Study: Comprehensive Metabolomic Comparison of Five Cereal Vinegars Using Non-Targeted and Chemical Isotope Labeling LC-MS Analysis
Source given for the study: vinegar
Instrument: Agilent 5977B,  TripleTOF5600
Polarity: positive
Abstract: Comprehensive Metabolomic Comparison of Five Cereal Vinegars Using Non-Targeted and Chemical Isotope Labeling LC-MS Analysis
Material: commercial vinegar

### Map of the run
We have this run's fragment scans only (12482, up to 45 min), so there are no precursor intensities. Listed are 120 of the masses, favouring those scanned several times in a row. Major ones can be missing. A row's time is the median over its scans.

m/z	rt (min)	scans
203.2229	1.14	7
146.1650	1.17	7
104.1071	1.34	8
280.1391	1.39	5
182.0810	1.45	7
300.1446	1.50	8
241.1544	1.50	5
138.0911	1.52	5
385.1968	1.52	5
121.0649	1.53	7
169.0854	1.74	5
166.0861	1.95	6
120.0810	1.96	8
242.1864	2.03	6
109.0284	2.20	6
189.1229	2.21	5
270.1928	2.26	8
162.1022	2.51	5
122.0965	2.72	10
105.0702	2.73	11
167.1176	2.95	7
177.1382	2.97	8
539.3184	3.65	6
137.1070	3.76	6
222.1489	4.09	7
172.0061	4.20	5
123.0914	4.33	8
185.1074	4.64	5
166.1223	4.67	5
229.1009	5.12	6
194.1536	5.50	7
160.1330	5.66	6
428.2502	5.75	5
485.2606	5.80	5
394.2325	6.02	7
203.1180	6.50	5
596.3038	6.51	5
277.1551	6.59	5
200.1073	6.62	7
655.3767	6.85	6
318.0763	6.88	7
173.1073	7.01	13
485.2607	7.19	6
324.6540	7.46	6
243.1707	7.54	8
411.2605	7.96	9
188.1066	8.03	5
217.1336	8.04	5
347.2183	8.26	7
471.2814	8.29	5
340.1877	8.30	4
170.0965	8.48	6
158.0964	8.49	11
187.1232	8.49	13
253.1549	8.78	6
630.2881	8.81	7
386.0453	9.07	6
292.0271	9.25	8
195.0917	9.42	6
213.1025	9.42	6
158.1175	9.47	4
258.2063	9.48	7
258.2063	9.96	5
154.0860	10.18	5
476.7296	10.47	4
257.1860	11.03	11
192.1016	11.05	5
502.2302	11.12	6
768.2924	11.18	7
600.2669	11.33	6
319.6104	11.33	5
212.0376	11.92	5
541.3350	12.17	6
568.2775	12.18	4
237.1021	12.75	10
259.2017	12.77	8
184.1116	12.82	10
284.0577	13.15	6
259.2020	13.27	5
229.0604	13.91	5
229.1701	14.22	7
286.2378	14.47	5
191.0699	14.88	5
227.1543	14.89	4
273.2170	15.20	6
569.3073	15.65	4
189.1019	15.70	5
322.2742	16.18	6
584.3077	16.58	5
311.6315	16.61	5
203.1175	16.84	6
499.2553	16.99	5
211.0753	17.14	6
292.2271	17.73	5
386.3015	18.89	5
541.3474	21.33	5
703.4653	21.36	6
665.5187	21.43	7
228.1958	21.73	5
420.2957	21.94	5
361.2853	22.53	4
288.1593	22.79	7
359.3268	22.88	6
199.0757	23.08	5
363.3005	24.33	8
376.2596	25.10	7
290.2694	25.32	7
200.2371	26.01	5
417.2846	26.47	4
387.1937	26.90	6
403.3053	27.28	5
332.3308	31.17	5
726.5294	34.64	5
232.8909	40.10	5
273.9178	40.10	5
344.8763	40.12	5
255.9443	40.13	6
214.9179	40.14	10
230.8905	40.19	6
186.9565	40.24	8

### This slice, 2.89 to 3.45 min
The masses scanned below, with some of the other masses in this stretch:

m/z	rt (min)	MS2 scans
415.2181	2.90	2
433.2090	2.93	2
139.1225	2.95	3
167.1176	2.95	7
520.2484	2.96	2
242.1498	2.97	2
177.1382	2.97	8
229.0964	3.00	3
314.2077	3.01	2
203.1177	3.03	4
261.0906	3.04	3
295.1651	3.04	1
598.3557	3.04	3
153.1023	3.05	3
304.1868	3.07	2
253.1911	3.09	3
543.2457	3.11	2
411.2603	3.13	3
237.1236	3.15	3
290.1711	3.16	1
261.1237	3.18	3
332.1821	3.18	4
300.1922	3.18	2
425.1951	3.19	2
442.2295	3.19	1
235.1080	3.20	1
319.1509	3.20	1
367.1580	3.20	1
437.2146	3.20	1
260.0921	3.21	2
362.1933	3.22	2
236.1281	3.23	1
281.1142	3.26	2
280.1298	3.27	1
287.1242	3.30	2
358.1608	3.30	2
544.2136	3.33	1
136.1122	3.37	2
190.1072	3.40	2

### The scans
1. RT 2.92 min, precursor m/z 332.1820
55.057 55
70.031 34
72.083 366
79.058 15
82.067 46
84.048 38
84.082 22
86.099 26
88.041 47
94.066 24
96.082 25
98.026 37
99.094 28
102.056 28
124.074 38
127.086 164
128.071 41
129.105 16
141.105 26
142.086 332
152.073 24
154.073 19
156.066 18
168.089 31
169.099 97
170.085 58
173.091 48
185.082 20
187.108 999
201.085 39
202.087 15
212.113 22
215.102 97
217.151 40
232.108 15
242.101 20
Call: [M+H]+ of C14H25N3O6; a weak lead is Asp-Val-Val, CC(C)C(NC(=O)C(NC(=O)C(N)CC(=O)O)C(C)C)C(=O)O or something close to it. Class: Polypeptides.
Assigned peaks: 215.102 C9H15N2O4+ (loss of C5H11NO2); 187.108 C8H15N2O3+ (loss of C6H11NO3); 173.091 C7H13N2O3+ (loss of C7H13NO3); 169.099 C8H13N2O2+ (loss of C6H13NO4); 142.086 C7H12NO2+ (loss of C7H14N2O4); 128.071 C6H10NO2+

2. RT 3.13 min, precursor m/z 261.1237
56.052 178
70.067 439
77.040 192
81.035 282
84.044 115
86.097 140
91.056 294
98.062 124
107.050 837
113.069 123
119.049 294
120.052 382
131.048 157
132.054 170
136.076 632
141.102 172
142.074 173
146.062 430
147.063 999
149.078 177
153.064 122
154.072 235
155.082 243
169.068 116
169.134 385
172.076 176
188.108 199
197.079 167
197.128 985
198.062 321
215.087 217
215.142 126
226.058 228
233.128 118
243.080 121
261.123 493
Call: Composition C14H17N2O3+; not identified further.

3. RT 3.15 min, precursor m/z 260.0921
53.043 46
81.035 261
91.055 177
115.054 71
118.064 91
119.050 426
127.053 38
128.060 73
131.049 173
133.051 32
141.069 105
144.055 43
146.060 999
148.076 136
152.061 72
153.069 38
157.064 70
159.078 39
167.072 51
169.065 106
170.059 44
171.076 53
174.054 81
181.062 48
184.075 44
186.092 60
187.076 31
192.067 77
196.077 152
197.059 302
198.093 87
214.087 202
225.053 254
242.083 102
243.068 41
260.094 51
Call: C14H14NO4+; most likely C14H13NO4 as [M+H]+. No structure assigned.
Assigned peaks: 260.094 C14H14NO4+ (precursor); 242.083 C14H12NO3+ (loss of H2O); 214.087 C13H12NO2+ (loss of CH2O2); 198.093 C13H12NO+ (loss of CH2O3); 197.059 C13H9O2+ (loss of CH5NO2); 196.077 C13H10NO+ (loss of CH2O2 + H2O); 192.067 C10H10NO3+ (loss of C4H4O); 186.092 C12H12NO+ (loss of C2H2O3); 184.075 C12H10NO+ (loss of C2H4O3); 174.054 C10H8NO2+ (loss of C4H6O2); 169.065 C12H9O+ (loss of C2H5NO3); 157.064 C11H9O+ (loss of C3H5NO3); 148.076 C9H10NO+ (loss of C5H4O3); 146.060 C9H8NO+ (loss of C5H6O3); 131.049 C9H7O+ (loss of C5H7NO3); 119.050 C8H7O+ (loss of C6H7NO3); 115.054 C9H7+ (loss of C5H7NO4); 91.055 C7H7+ (loss of C7H7NO4)

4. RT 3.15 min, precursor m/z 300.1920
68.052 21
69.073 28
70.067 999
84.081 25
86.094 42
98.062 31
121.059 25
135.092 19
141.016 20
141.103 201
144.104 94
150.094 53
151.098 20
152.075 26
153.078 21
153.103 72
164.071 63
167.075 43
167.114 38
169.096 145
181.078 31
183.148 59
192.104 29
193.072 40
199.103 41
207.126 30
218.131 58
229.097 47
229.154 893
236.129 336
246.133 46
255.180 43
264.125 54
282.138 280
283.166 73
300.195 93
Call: C14H26N3O4+; most likely C14H25N3O4 as [M+H]+. No structure assigned.
Assigned peaks: 300.195 C14H26N3O4+ (precursor); 283.166 C14H23N2O4+ (loss of NH3); 236.129 C13H18NO3+; 229.154 C11H21N2O3+ (loss of C3H5NO); 164.071 C9H10NO2+; 153.103 C8H13N2O+ (loss of C6H13NO3); 141.103 C7H13N2O+ (loss of C7H13NO3)
Ranked candidates for C14H25N3O4 [M+H]+: Ala-Pro-Ile, CCC(C)C(NC(=O)C1CCCN1C(=O)C(C)N)C(=O)O: 0.19; Ala-Pro-Leu, CC(C)CC(NC(=O)C1CCCN1C(=O)C(C)N)C(=O)O: 0.15; CCC(C)C(NC(=O)C1CCCN1C(=O)CNC)C(=O)O (in silico): 0.03; not listed: 0.63

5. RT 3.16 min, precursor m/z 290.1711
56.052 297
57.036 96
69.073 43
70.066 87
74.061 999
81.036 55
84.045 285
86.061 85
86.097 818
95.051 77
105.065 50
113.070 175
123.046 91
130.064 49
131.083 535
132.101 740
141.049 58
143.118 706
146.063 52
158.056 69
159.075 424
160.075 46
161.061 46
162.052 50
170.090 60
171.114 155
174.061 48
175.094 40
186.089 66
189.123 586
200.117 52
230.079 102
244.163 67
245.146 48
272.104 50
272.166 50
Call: C12H24N3O5+; most likely C12H23N3O5 as [M+H]+. No structure assigned. Class: Carboxylic acids and derivatives.
Assigned peaks: 189.123 C8H17N2O3+ (loss of C4H7NO2); 171.114 C8H15N2O2+ (loss of C4H9NO3); 162.052 C4H8N3O4+ (loss of C8H16O); 161.061 C10H9O2+; 158.056 C5H8N3O3+ (loss of C7H16O2); 143.118 C7H15N2O+ (loss of C5H9NO4); 132.101 C6H14NO2+ (loss of C6H10N2O3); 131.083 C5H11N2O2+ (loss of C7H13NO3); 113.070 C5H9N2O+ (loss of C7H15NO4); 105.065 C3H9N2O2+ (loss of C9H15NO3); 95.051 C6H7O+ (loss of C6H17N3O4); 86.097 C5H12N+; 86.061 C4H8NO+; 84.045 C4H6NO+; 74.061 C3H8NO+; 70.066 C4H8N+
Ranked candidates for C12H23N3O5 [M+H]+: Thr-Gly-Leu, CC(C)CC(NC(=O)CNC(=O)C(N)C(C)O)C(=O)O: 0.29; Thr-Gly-Ile, CCC(C)C(NC(=O)CNC(=O)C(N)C(C)O)C(=O)O: 0.13; not listed: 0.58

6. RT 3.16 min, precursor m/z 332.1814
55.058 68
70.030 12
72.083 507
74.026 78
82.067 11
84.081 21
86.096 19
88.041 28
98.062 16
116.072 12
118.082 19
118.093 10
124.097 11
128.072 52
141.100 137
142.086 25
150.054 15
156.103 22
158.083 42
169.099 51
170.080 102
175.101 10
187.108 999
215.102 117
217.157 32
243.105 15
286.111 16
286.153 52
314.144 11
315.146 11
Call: [M+H]+ of C14H25N3O6; a weak lead is Asp-Val-Val, CC(C)C(NC(=O)C(NC(=O)C(N)CC(=O)O)C(C)C)C(=O)O or something close to it.
Assigned peaks: 187.108 C8H15N2O3+ (loss of C6H11NO3); 169.099 C8H13N2O2+ (loss of C6H13NO4); 128.072 C6H10NO2+
Ranked candidates for C14H25N3O6 [M+H]+: Asp-Val-Val, CC(C)C(NC(=O)C(NC(=O)C(N)CC(=O)O)C(C)C)C(=O)O: 0.15; Val-Asp-Val, CC(C)C(N)C(=O)NC(CC(=O)O)C(=O)NC(C(=O)O)C(C)C: 0.03; not listed: 0.82

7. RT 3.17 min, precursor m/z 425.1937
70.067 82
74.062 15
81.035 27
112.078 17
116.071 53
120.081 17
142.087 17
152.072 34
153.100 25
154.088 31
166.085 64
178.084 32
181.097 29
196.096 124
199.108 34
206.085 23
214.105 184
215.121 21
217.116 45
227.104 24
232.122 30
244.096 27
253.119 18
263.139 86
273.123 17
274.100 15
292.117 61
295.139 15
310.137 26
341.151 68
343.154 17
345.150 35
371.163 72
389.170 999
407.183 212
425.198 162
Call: C20H29N2O8+; most likely C20H28N2O8 as [M+H]+. No structure assigned. Class: Carboxylic acids and derivatives.
Assigned peaks: 425.198 C20H29N2O8+ (precursor); 407.183 C20H27N2O7+ (loss of H2O); 389.170 C20H25N2O6+ (loss of 2 H2O); 371.163 C20H23N2O5+ (loss of 3 H2O); 341.151 C19H21N2O4+; 292.117 C15H18NO5+ (loss of C5H11NO3); 263.139 C14H19N2O3+ (loss of C6H10O5); 196.096 C10H14NO3+; 116.071 C5H10NO2+
Ranked candidates for C20H28N2O8 [M+H]+: O=C(O)C(Cc1ccccc1)NC(=O)C1CCCN1CC(=O)C(O)C(O)C(O)CO (in silico): 0.10; O=C(O)C(Cc1ccccc1)NC(=O)C1CCCN1CC1(O)OC(CO)C(O)C1O (in silico): 0.09; not listed: 0.81

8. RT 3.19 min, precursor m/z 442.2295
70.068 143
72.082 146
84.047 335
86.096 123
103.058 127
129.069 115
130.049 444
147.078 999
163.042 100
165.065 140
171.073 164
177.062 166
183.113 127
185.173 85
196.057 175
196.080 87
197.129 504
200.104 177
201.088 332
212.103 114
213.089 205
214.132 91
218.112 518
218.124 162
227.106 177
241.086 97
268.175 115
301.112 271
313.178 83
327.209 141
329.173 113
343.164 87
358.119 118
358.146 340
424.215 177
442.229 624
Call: Tentative composition C19H32N5O7+.
Assigned peaks: 442.229 C19H32N5O7+ (precursor); 329.173 C15H25N2O6+ (loss of C4H7N3O); 313.178 C15H25N2O5+ (loss of C4H7N3O2); 268.175 C11H26NO6+ (loss of C8H6N4O); 241.086 C15H13O3+; 218.124 C7H16N5O3+; 213.089 C12H11N3O+•; 212.103 C9H14N3O3+; 201.088 C8H13N2O4+; 200.104 C8H14N3O3+; 197.129 C10H17N2O2+; 196.057 C4H10N3O6+; 183.113 C9H15N2O2+; 177.062 C4H9N4O4+; 147.078 C8H9N3+•; 130.049 C5H8NO3+; 129.069 C10H9+; 86.096 C5H12N+; 72.082 C4H10N+

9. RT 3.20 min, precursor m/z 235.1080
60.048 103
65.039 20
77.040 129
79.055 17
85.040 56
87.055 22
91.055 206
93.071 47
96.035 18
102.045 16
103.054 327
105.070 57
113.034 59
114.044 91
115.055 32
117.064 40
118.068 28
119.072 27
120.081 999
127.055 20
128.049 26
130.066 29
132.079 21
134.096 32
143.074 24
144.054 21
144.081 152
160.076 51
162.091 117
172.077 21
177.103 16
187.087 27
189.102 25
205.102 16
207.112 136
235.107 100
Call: C12H15N2O3+; most likely C12H14N2O3 as [M+H]+. No structure assigned. Class: Carboxylic acids and derivatives.
Assigned peaks: 235.107 C12H15N2O3+ (precursor); 162.091 C10H12NO+ (loss of C2H3NO2); 160.076 C10H10NO+ (loss of C2H5NO2); 144.081 C10H10N+ (loss of C2H5NO3); 120.081 C8H10N+ (loss of C4H5NO3); 113.034 C4H5N2O2+ (loss of C8H10O); 105.070 C8H9+ (loss of C4H6N2O3); 103.054 C8H7+ (loss of C4H8N2O3); 93.071 C7H9+ (loss of C5H6N2O3); 91.055 C7H7+ (loss of C5H8N2O3); 85.040 C3H5N2O+ (loss of C9H10O2); 77.040 C6H5+ (loss of C6H10N2O3)
Ranked candidates for C12H14N2O3 [M+H]+: CYCLO(-PHE-SER), O=C1NC(Cc2ccccc2)C(=O)NC1CO: 0.33; 6-benzyl-3-hydroxy-3-methylpiperazine-2,5-dione, CC1(O)NC(=O)C(Cc2ccccc2)NC1=O: 0.06; NC(CO)C1=NC(Cc2ccccc2)C(=O)O1 (in silico): 0.03; not listed: 0.58

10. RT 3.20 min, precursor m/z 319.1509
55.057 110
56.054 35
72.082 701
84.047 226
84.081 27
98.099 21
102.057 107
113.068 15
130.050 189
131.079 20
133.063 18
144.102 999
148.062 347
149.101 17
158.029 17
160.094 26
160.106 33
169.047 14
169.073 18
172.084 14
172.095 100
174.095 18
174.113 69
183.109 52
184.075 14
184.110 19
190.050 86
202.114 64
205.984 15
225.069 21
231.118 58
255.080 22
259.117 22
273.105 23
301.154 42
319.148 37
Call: C13H23N2O7+; most likely C13H22N2O7 as [M+H]+. No structure assigned. This scan alone may not settle the call.
Assigned peaks: 319.148 C13H23N2O7+ (precursor); 190.050 C10H8NO3+; 174.113 C8H16NO3+ (loss of C5H7NO4); 148.062 C5H10NO4+ (loss of C8H13NO3); 144.102 C7H14NO2+ (loss of C6H9NO5); 130.050 C5H8NO3+ (loss of C8H15NO4)

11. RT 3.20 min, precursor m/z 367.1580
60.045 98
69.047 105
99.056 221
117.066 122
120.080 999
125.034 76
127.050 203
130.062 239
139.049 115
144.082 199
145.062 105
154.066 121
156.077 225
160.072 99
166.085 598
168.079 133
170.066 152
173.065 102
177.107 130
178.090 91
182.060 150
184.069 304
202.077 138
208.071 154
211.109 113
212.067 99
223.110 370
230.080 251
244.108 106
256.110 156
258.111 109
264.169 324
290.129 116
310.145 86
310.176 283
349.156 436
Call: Small ions: 144.082 C10H10N+, 127.050 C5H7N2O2+, 125.034 C5H5N2O2+, 99.056 C4H7N2O+, 60.045 C2H6NO+. Formula: undetermined. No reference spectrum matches.

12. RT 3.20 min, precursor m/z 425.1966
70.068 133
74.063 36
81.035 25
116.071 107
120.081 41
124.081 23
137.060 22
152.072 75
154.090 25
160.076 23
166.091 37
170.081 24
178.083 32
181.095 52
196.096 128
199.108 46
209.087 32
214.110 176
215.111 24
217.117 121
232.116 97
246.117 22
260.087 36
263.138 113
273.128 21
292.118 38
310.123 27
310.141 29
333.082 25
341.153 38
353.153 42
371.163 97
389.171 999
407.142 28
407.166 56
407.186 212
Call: Neutral losses: H2O to 407.186. Small ions: 152.072 C8H10NO2+, 116.071 C5H10NO2+. Formula: undetermined. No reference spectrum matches.

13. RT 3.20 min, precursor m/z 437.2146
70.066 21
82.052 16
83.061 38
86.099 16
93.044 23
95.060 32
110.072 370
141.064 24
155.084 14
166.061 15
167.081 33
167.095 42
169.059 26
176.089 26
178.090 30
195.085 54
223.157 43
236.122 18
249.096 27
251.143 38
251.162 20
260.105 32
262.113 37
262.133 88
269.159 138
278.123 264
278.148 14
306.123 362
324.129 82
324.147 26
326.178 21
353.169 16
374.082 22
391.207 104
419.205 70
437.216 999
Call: C19H29N6O6+; most likely C19H28N6O6 as [M+H]+. No structure assigned.
Assigned peaks: 437.216 C19H29N6O6+ (precursor); 419.205 C19H27N6O5+ (loss of H2O); 262.133 C14H18N2O3+•; 249.096 C6H13N6O5+ (loss of C13H16O); 223.157 C11H19N4O+; 167.095 C9H13NO2+•; 167.081 C8H11N2O2+; 110.072 C5H8N3+; 95.060 C5H7N2+; 83.061 C4H7N2+; 70.066 C4H8N+

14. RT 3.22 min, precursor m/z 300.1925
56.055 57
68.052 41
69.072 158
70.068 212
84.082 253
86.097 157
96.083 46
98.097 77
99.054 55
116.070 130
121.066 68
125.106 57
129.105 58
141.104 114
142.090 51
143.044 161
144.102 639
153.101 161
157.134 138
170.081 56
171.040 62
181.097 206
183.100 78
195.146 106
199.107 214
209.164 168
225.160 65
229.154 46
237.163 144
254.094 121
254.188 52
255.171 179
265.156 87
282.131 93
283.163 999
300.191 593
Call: C14H26N3O4+; most likely C14H25N3O4 as [M+H]+. No structure assigned.

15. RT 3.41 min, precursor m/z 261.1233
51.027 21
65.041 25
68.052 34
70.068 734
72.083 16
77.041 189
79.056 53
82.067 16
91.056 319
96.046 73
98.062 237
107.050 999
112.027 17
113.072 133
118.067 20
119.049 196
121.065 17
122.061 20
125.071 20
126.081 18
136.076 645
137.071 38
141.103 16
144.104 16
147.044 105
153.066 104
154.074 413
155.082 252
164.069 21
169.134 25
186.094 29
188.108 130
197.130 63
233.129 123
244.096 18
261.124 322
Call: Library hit: cyclo(tyrosyl-prolyl); C14H16N2O3; [M+H]+; C1(O)=NC(Cc2ccc(O)cc2)C(=O)N2CCCC12. Class: Carboxylic acids and derivatives.
Assigned peaks: 261.124 C14H17N2O3+ (precursor); 233.129 C13H17N2O2+ (loss of CO); 188.108 C12H14NO+ (loss of C2H3NO2); 155.082 C7H11N2O2+ (loss of C7H6O); 154.074 C7H10N2O2+•; 153.066 C7H9N2O2+ (loss of C7H8O); 147.044 C9H7O2+ (loss of C5H10N2O); 137.071 C7H9N2O+ (loss of C7H8O2); 136.076 C8H10NO+ tyrosine immonium; 125.071 C6H9N2O+ (loss of C8H8O2); 122.061 C7H8NO+ (loss of C7H9NO2); 121.065 C8H9O+ (loss of C6H8N2O2); 119.049 C8H7O+ (loss of C6H10N2O2); 113.072 C5H9N2O+ (loss of C9H8O2); 107.050 C7H7O+ hydroxybenzyl; 96.046 C5H6NO+ (loss of C9H11NO2)

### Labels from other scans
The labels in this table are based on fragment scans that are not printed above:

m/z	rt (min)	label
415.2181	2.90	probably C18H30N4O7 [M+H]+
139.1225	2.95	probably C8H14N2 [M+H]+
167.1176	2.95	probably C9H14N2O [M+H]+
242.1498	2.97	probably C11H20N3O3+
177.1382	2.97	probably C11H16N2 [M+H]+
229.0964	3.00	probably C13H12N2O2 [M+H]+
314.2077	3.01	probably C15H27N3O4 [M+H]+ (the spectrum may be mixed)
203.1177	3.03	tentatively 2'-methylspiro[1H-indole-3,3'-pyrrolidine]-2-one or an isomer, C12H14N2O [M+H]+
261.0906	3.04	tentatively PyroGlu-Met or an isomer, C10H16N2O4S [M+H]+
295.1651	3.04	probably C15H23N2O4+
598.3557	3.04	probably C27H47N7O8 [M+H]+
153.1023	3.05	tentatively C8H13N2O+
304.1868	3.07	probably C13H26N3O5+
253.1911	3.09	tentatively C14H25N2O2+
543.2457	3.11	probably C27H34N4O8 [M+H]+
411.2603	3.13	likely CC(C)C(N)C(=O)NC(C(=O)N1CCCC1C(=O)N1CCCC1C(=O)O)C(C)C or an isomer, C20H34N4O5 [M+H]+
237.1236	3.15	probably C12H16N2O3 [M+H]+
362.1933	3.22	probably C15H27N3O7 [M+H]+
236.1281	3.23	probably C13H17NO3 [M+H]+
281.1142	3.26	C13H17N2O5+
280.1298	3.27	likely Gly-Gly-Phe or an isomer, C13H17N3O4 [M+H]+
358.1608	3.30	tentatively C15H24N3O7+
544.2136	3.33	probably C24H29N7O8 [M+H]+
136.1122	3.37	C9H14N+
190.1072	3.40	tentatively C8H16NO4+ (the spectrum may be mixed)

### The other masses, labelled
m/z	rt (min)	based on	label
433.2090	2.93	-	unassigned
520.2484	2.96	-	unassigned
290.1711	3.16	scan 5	probably C12H23N3O5 [M+H]+
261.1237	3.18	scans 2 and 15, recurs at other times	putatively cyclo(tyrosyl-prolyl), C14H16N2O3 [M+H]+ (perhaps background, or a peak's tail)
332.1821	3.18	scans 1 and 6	tentatively Asp-Val-Val or an isomer, C14H25N3O6 [M+H]+
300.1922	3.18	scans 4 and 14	probably C14H25N3O4 [M+H]+
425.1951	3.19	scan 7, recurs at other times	probably C20H28N2O8 [M+H]+ (perhaps background, or a peak's tail)
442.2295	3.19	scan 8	tentatively C19H32N5O7+
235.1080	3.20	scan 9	probably C12H14N2O3 [M+H]+
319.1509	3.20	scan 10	probably C13H22N2O7 [M+H]+
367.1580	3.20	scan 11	unassigned
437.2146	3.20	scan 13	probably C19H28N6O6 [M+H]+
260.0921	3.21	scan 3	probably C14H13NO4 [M+H]+
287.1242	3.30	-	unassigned